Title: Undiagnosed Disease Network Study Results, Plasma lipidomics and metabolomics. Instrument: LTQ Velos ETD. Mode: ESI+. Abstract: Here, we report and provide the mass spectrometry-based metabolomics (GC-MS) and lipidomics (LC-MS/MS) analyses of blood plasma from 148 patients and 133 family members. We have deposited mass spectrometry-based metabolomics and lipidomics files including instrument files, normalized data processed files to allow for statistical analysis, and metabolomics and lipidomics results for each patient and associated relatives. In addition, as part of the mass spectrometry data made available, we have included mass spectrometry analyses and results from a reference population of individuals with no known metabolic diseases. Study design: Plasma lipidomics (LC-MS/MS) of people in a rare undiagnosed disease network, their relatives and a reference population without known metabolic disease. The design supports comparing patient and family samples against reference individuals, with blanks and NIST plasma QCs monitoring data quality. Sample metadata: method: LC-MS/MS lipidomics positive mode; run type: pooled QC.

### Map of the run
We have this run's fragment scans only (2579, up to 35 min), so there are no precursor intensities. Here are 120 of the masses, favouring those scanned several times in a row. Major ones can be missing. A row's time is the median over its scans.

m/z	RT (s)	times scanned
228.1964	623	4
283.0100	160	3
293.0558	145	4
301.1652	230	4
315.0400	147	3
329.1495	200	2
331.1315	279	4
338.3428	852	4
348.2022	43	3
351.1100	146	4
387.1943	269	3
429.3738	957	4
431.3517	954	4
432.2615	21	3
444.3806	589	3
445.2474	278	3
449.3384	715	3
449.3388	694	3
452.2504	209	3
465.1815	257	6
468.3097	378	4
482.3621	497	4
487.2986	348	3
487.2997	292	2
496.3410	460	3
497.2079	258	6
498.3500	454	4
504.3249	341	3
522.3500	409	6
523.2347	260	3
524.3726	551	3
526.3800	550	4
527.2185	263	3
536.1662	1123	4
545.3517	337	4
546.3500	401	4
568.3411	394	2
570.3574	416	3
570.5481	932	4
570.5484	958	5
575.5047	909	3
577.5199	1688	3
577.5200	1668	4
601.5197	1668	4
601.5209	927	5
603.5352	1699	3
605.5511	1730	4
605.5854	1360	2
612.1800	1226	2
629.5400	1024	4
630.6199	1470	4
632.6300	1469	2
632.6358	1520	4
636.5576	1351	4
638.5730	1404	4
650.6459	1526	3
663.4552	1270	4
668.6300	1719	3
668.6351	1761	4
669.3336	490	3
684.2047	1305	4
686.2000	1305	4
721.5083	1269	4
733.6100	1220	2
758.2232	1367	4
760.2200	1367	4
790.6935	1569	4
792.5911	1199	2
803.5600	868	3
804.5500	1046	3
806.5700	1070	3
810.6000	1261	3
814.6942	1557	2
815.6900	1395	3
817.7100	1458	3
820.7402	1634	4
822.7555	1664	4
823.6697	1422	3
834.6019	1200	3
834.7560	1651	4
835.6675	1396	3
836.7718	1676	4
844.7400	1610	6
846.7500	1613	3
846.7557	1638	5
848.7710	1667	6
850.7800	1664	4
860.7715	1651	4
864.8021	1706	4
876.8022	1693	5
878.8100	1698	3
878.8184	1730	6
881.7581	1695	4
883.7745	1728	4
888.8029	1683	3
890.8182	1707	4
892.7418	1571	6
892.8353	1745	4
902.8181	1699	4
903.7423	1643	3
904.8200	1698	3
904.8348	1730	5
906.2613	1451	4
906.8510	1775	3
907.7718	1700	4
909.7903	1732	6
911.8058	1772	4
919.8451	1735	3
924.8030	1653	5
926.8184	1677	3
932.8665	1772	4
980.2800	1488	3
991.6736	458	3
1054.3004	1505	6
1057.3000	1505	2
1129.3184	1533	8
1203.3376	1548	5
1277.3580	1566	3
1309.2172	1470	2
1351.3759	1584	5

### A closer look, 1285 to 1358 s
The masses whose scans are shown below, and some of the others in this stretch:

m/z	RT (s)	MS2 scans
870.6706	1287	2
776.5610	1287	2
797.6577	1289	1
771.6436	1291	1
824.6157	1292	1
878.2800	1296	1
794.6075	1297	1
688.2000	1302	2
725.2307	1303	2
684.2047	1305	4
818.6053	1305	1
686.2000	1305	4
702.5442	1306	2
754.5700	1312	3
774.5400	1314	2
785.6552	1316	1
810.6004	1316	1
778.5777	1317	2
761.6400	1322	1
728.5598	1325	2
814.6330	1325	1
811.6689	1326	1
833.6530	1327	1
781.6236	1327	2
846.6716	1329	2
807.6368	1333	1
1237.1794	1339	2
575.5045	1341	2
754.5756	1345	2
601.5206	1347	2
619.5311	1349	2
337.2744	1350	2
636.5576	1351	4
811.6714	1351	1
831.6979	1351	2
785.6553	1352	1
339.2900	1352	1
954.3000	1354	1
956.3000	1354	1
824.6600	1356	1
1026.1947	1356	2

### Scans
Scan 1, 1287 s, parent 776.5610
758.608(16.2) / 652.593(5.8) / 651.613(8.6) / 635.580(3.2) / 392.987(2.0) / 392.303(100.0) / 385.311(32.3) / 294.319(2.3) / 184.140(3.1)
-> Composition C45H79NO7P+; not identified further. A better scan would help confirm this.

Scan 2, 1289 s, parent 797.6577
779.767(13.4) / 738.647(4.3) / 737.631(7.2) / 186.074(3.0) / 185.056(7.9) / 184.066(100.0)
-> A weak lead: SM 41:3;O2, C46H89N2O6P, [M+H]+. A better scan would help confirm this. (p = 0.52).
Peaks:
  737.631 C44H86N2O4P+ (loss of C2H4O2)

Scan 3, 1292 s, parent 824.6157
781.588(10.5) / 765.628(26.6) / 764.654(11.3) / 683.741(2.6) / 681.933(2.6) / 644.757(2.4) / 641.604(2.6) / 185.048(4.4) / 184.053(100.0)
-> Ion formula probably C47H87NO8P+.

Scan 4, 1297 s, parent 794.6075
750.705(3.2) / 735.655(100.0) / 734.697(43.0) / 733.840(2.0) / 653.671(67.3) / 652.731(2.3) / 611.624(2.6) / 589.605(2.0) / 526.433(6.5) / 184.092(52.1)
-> Ion formula probably C46H85NO7P+. A better scan would help confirm this. Much of the strong signal is not assigned to this ion.

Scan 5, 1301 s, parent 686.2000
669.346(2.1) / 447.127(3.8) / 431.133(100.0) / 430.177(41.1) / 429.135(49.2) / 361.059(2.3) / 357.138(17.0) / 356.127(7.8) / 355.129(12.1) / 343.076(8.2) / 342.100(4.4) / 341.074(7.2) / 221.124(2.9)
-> Likely siloxane background ion. A better scan would help confirm this. (p = 0.93)

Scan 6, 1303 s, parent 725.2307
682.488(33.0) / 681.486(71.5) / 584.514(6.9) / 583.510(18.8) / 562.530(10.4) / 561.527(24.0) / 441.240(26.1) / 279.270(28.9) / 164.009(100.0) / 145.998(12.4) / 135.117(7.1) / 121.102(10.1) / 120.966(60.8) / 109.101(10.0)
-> Ion formula probably C33H41O18+. A better scan would help confirm this. Much of the strong signal is not assigned to this ion.

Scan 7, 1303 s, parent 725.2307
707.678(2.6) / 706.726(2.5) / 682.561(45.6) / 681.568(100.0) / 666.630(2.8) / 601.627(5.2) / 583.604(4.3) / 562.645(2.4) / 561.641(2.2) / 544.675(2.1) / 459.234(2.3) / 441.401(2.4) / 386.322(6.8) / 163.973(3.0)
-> Ion formula probably C33H41O18+. A better scan would help confirm this. Much of the strong signal is not assigned to this ion.

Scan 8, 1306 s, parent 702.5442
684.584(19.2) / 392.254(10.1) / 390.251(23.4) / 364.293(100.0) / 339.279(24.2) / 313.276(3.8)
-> Ion formula probably C39H77NO7P+. A better scan would help confirm this. Much of the strong signal is not assigned to this ion.

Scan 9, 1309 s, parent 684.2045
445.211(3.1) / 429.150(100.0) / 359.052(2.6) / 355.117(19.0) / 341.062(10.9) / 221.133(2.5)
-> Likely siloxane background ion. A better scan would help confirm this. (p = 0.93)

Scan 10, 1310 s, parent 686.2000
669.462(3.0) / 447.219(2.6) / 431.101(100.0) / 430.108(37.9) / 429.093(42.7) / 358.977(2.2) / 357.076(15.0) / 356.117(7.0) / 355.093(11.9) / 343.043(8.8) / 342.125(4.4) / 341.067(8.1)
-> Likely siloxane background ion. A better scan would help confirm this. (p = 0.93)

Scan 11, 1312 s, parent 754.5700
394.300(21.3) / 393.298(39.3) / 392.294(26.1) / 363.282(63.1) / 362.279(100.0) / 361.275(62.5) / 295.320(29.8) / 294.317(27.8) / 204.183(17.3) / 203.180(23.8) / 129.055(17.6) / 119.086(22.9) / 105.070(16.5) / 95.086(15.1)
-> Low-mass fragments fit 129.055 C6H9O3+, 119.086 C9H11+, 105.070 C8H9+, 95.086 C7H11+. No formula scored well. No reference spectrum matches.

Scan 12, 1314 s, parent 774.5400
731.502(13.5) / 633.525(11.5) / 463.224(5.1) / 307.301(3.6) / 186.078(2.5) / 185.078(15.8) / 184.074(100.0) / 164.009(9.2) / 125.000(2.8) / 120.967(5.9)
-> Ion formula probably C43H78NNaO7P+. A better scan would help confirm this. (p = 0.67).
Peaks:
  731.502 C41H73NaO7P+ (loss of C2H5N)
  463.224 C23H37NaO6P+
  164.009 C2H8NNaO4P+

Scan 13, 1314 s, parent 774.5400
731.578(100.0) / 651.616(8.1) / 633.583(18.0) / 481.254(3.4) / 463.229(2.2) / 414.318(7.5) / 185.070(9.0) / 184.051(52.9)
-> Ion formula probably C43H78NNaO7P+. A better scan would help confirm this. Much of the strong signal is not assigned to this ion.

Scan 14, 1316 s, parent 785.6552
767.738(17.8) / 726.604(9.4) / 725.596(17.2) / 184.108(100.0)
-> Composition C45H90N2O6P+; not identified further. A better scan would help confirm this.

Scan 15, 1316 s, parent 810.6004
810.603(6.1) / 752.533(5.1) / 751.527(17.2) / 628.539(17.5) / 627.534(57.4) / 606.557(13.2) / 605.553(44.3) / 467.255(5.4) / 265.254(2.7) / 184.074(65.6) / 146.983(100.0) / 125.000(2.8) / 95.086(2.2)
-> Composition C44H86NNaO8P+; not identified further. A better scan would help confirm this. (p = 0.92).
Peaks:
  810.603 C44H86NNaO8P+ precursor
  751.527 C41H77NaO8P+ (loss of C3H9N)
  605.553 C39H73O4+
  467.255 C23H41NaO6P+
  146.983 C2H5NaO4P+

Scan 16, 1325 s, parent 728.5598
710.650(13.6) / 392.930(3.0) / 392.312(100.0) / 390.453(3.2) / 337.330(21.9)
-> Ion formula probably C41H79NO7P+. A better scan would help confirm this.

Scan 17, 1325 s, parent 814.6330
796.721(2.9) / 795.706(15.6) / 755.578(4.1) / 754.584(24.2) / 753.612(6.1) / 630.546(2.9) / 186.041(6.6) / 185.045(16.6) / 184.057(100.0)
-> Composition C46H89NO8P+; not identified further. A better scan would help confirm this.

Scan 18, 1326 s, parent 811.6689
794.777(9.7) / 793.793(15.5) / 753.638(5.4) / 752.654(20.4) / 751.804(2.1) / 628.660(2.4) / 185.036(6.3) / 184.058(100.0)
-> Ion formula probably C47H92N2O6P+. A better scan would help confirm this. Much of the strong signal is not assigned to this ion.

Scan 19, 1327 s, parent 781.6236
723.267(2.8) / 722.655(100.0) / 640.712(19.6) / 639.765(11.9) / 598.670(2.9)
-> Composition C43H87N2NaO6P+; not identified further. A better scan would help confirm this.

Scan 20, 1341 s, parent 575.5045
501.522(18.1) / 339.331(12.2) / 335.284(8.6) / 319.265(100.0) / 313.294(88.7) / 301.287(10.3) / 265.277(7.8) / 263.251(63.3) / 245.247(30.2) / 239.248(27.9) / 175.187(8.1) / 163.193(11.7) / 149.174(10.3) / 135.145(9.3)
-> Ion formula probably C37H67O4+.

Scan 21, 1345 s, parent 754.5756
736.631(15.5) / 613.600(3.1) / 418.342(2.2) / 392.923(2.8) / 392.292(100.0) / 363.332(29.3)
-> Ion formula probably C43H81NO7P+. (p = 0.81).
Peaks:
  392.292 C24H40O4+•

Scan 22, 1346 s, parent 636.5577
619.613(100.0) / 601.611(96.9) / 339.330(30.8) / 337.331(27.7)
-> Likely inorganic or metal-containing ion. (p = 0.80)

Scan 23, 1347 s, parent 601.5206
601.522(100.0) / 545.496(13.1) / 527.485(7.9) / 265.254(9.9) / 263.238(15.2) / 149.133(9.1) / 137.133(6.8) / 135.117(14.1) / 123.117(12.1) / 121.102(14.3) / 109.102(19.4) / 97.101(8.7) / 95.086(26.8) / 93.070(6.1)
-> Ion formula probably C39H69O4+. (p = 0.85).
Peaks:
  601.522 C39H69O4+ precursor
  545.496 C36H65O3+ (loss of C3H4O)
  527.485 C36H63O2+ (loss of C3H6O2)
  265.254 C18H33O+
  263.238 C18H31O+
  149.133 C11H17+
  137.133 C10H17+
  135.117 C10H15+
  123.117 C9H15+
  121.102 C9H13+
  109.102 C8H13+
  97.101 C7H13+
  95.086 C7H11+
  93.070 C7H9+

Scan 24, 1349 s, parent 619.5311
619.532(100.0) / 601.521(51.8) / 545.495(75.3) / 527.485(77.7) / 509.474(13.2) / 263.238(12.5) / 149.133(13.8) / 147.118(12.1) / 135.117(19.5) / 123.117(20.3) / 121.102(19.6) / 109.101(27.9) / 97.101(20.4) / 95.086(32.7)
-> Likely formula C39H70O5 ([M+H]+, ion C39H71O5+). (p = 0.85).
Peaks:
  619.532 C39H71O5+ precursor
  601.521 C39H69O4+ (loss of H2O)
  545.495 C36H65O3+ (loss of C3H6O2)
  527.485 C36H63O2+ (loss of C3H8O3)
  509.474 C36H61O+
  263.238 C18H31O+
  149.133 C11H17+
  147.118 C11H15+
  135.117 C10H15+
  123.117 C9H15+
  121.102 C9H13+
  109.101 C8H13+
  97.101 C7H13+
  95.086 C7H11+

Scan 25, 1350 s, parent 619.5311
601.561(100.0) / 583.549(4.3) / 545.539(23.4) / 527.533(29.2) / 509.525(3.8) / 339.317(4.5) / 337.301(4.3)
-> Likely inorganic or metal-containing ion. (p = 0.80)

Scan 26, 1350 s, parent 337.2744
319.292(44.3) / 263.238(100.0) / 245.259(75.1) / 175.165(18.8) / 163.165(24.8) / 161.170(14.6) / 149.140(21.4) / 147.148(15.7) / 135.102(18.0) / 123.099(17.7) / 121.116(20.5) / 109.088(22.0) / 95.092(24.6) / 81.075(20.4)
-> Ion formula probably C21H37O3+. Much of the strong signal is not assigned to this ion.

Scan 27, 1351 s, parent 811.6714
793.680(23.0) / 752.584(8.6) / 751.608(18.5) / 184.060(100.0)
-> Composition C47H92N2O6P+; not identified further. A better scan would help confirm this.

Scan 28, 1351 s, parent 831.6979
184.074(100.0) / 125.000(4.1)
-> Likely formula C47H95N2O7P ([M+H]+, ion C47H96N2O7P+). (p = 0.85).
Peaks:
  184.074 C5H15NO4P+
  125.000 C2H6O4P+

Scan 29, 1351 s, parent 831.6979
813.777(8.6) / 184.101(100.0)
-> Likely formula C47H95N2O7P ([M+H]+, ion C47H96N2O7P+). A better scan would help confirm this. (p = 0.76)

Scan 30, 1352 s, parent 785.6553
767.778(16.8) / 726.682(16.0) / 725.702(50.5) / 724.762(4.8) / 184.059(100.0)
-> Ion formula probably C45H90N2O6P+.

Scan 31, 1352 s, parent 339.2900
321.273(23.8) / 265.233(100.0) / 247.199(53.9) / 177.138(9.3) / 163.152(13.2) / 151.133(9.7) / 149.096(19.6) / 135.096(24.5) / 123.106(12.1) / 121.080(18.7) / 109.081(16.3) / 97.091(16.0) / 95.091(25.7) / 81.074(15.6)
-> Composition C21H39O3+; not identified further. A better scan would help confirm this. Much of the strong signal is not assigned to this ion.

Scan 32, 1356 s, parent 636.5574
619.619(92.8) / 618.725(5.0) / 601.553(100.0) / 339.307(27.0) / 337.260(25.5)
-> Comes out with scan 24, and the two masses fit one molecule, C39H70O5, as [M+H]+ there and [M+NH4]+ here. So this ion is probably C39H74NO5+.

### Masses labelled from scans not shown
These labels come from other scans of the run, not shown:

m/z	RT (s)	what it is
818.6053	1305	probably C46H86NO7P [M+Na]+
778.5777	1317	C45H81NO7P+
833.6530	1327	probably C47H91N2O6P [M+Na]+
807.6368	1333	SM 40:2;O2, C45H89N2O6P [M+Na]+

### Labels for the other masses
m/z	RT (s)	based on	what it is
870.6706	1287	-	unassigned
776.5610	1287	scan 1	probably C45H79NO7P+
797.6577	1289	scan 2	tentatively SM 41:3;O2, C46H89N2O6P [M+H]+
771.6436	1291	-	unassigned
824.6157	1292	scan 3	tentatively C47H87NO8P+
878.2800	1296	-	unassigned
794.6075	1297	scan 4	tentatively C46H85NO7P+ (the spectrum may be mixed)
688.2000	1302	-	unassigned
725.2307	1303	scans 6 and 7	tentatively C33H41O18+ (the spectrum may be mixed)
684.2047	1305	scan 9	probably a siloxane background ion
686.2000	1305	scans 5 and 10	probably a siloxane background ion
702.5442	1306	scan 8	tentatively C39H77NO7P+ (the spectrum may be mixed)
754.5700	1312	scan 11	unassigned
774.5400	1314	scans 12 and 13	tentatively C43H78NNaO7P+
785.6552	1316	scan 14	probably C45H90N2O6P+
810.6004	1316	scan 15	probably C44H86NNaO8P+
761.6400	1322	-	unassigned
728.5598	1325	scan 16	tentatively C41H79NO7P+
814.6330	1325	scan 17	probably C46H89NO8P+
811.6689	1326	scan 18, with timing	probably [M+H]+ of the molecule that gives 833.6530 (C47H91N2O6P)
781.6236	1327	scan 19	probably C43H87N2NaO6P+
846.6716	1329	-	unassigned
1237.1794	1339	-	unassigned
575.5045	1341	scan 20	tentatively C37H67O4+
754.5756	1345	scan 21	tentatively C43H81NO7P+
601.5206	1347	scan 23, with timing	probably [M+H-H2O]+ of the molecule that gives 619.5311 (C39H70O5)
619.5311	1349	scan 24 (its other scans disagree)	probably C39H70O5 [M+H]+
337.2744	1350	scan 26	tentatively C21H37O3+ (the spectrum may be mixed)
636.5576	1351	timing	probably [M+NH4]+ of the molecule that gives 619.5311 (C39H70O5)
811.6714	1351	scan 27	probably C47H92N2O6P+
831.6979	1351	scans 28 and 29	probably C47H95N2O7P [M+H]+
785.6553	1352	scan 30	tentatively C45H90N2O6P+
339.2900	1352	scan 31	probably C21H39O3+ (the spectrum may be mixed)
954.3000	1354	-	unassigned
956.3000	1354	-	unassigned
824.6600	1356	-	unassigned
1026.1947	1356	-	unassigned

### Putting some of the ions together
- At 1327 s, 2 masses probably come from one molecule, C47H91N2O6P: 833.6530 [M+Na]+ and 811.6689 [M+H]+.
- At 1349 s, 3 masses probably come from one molecule, C39H70O5: 619.5311 [M+H]+, 636.5576 [M+NH4]+ and 601.5206 [M+H-H2O]+.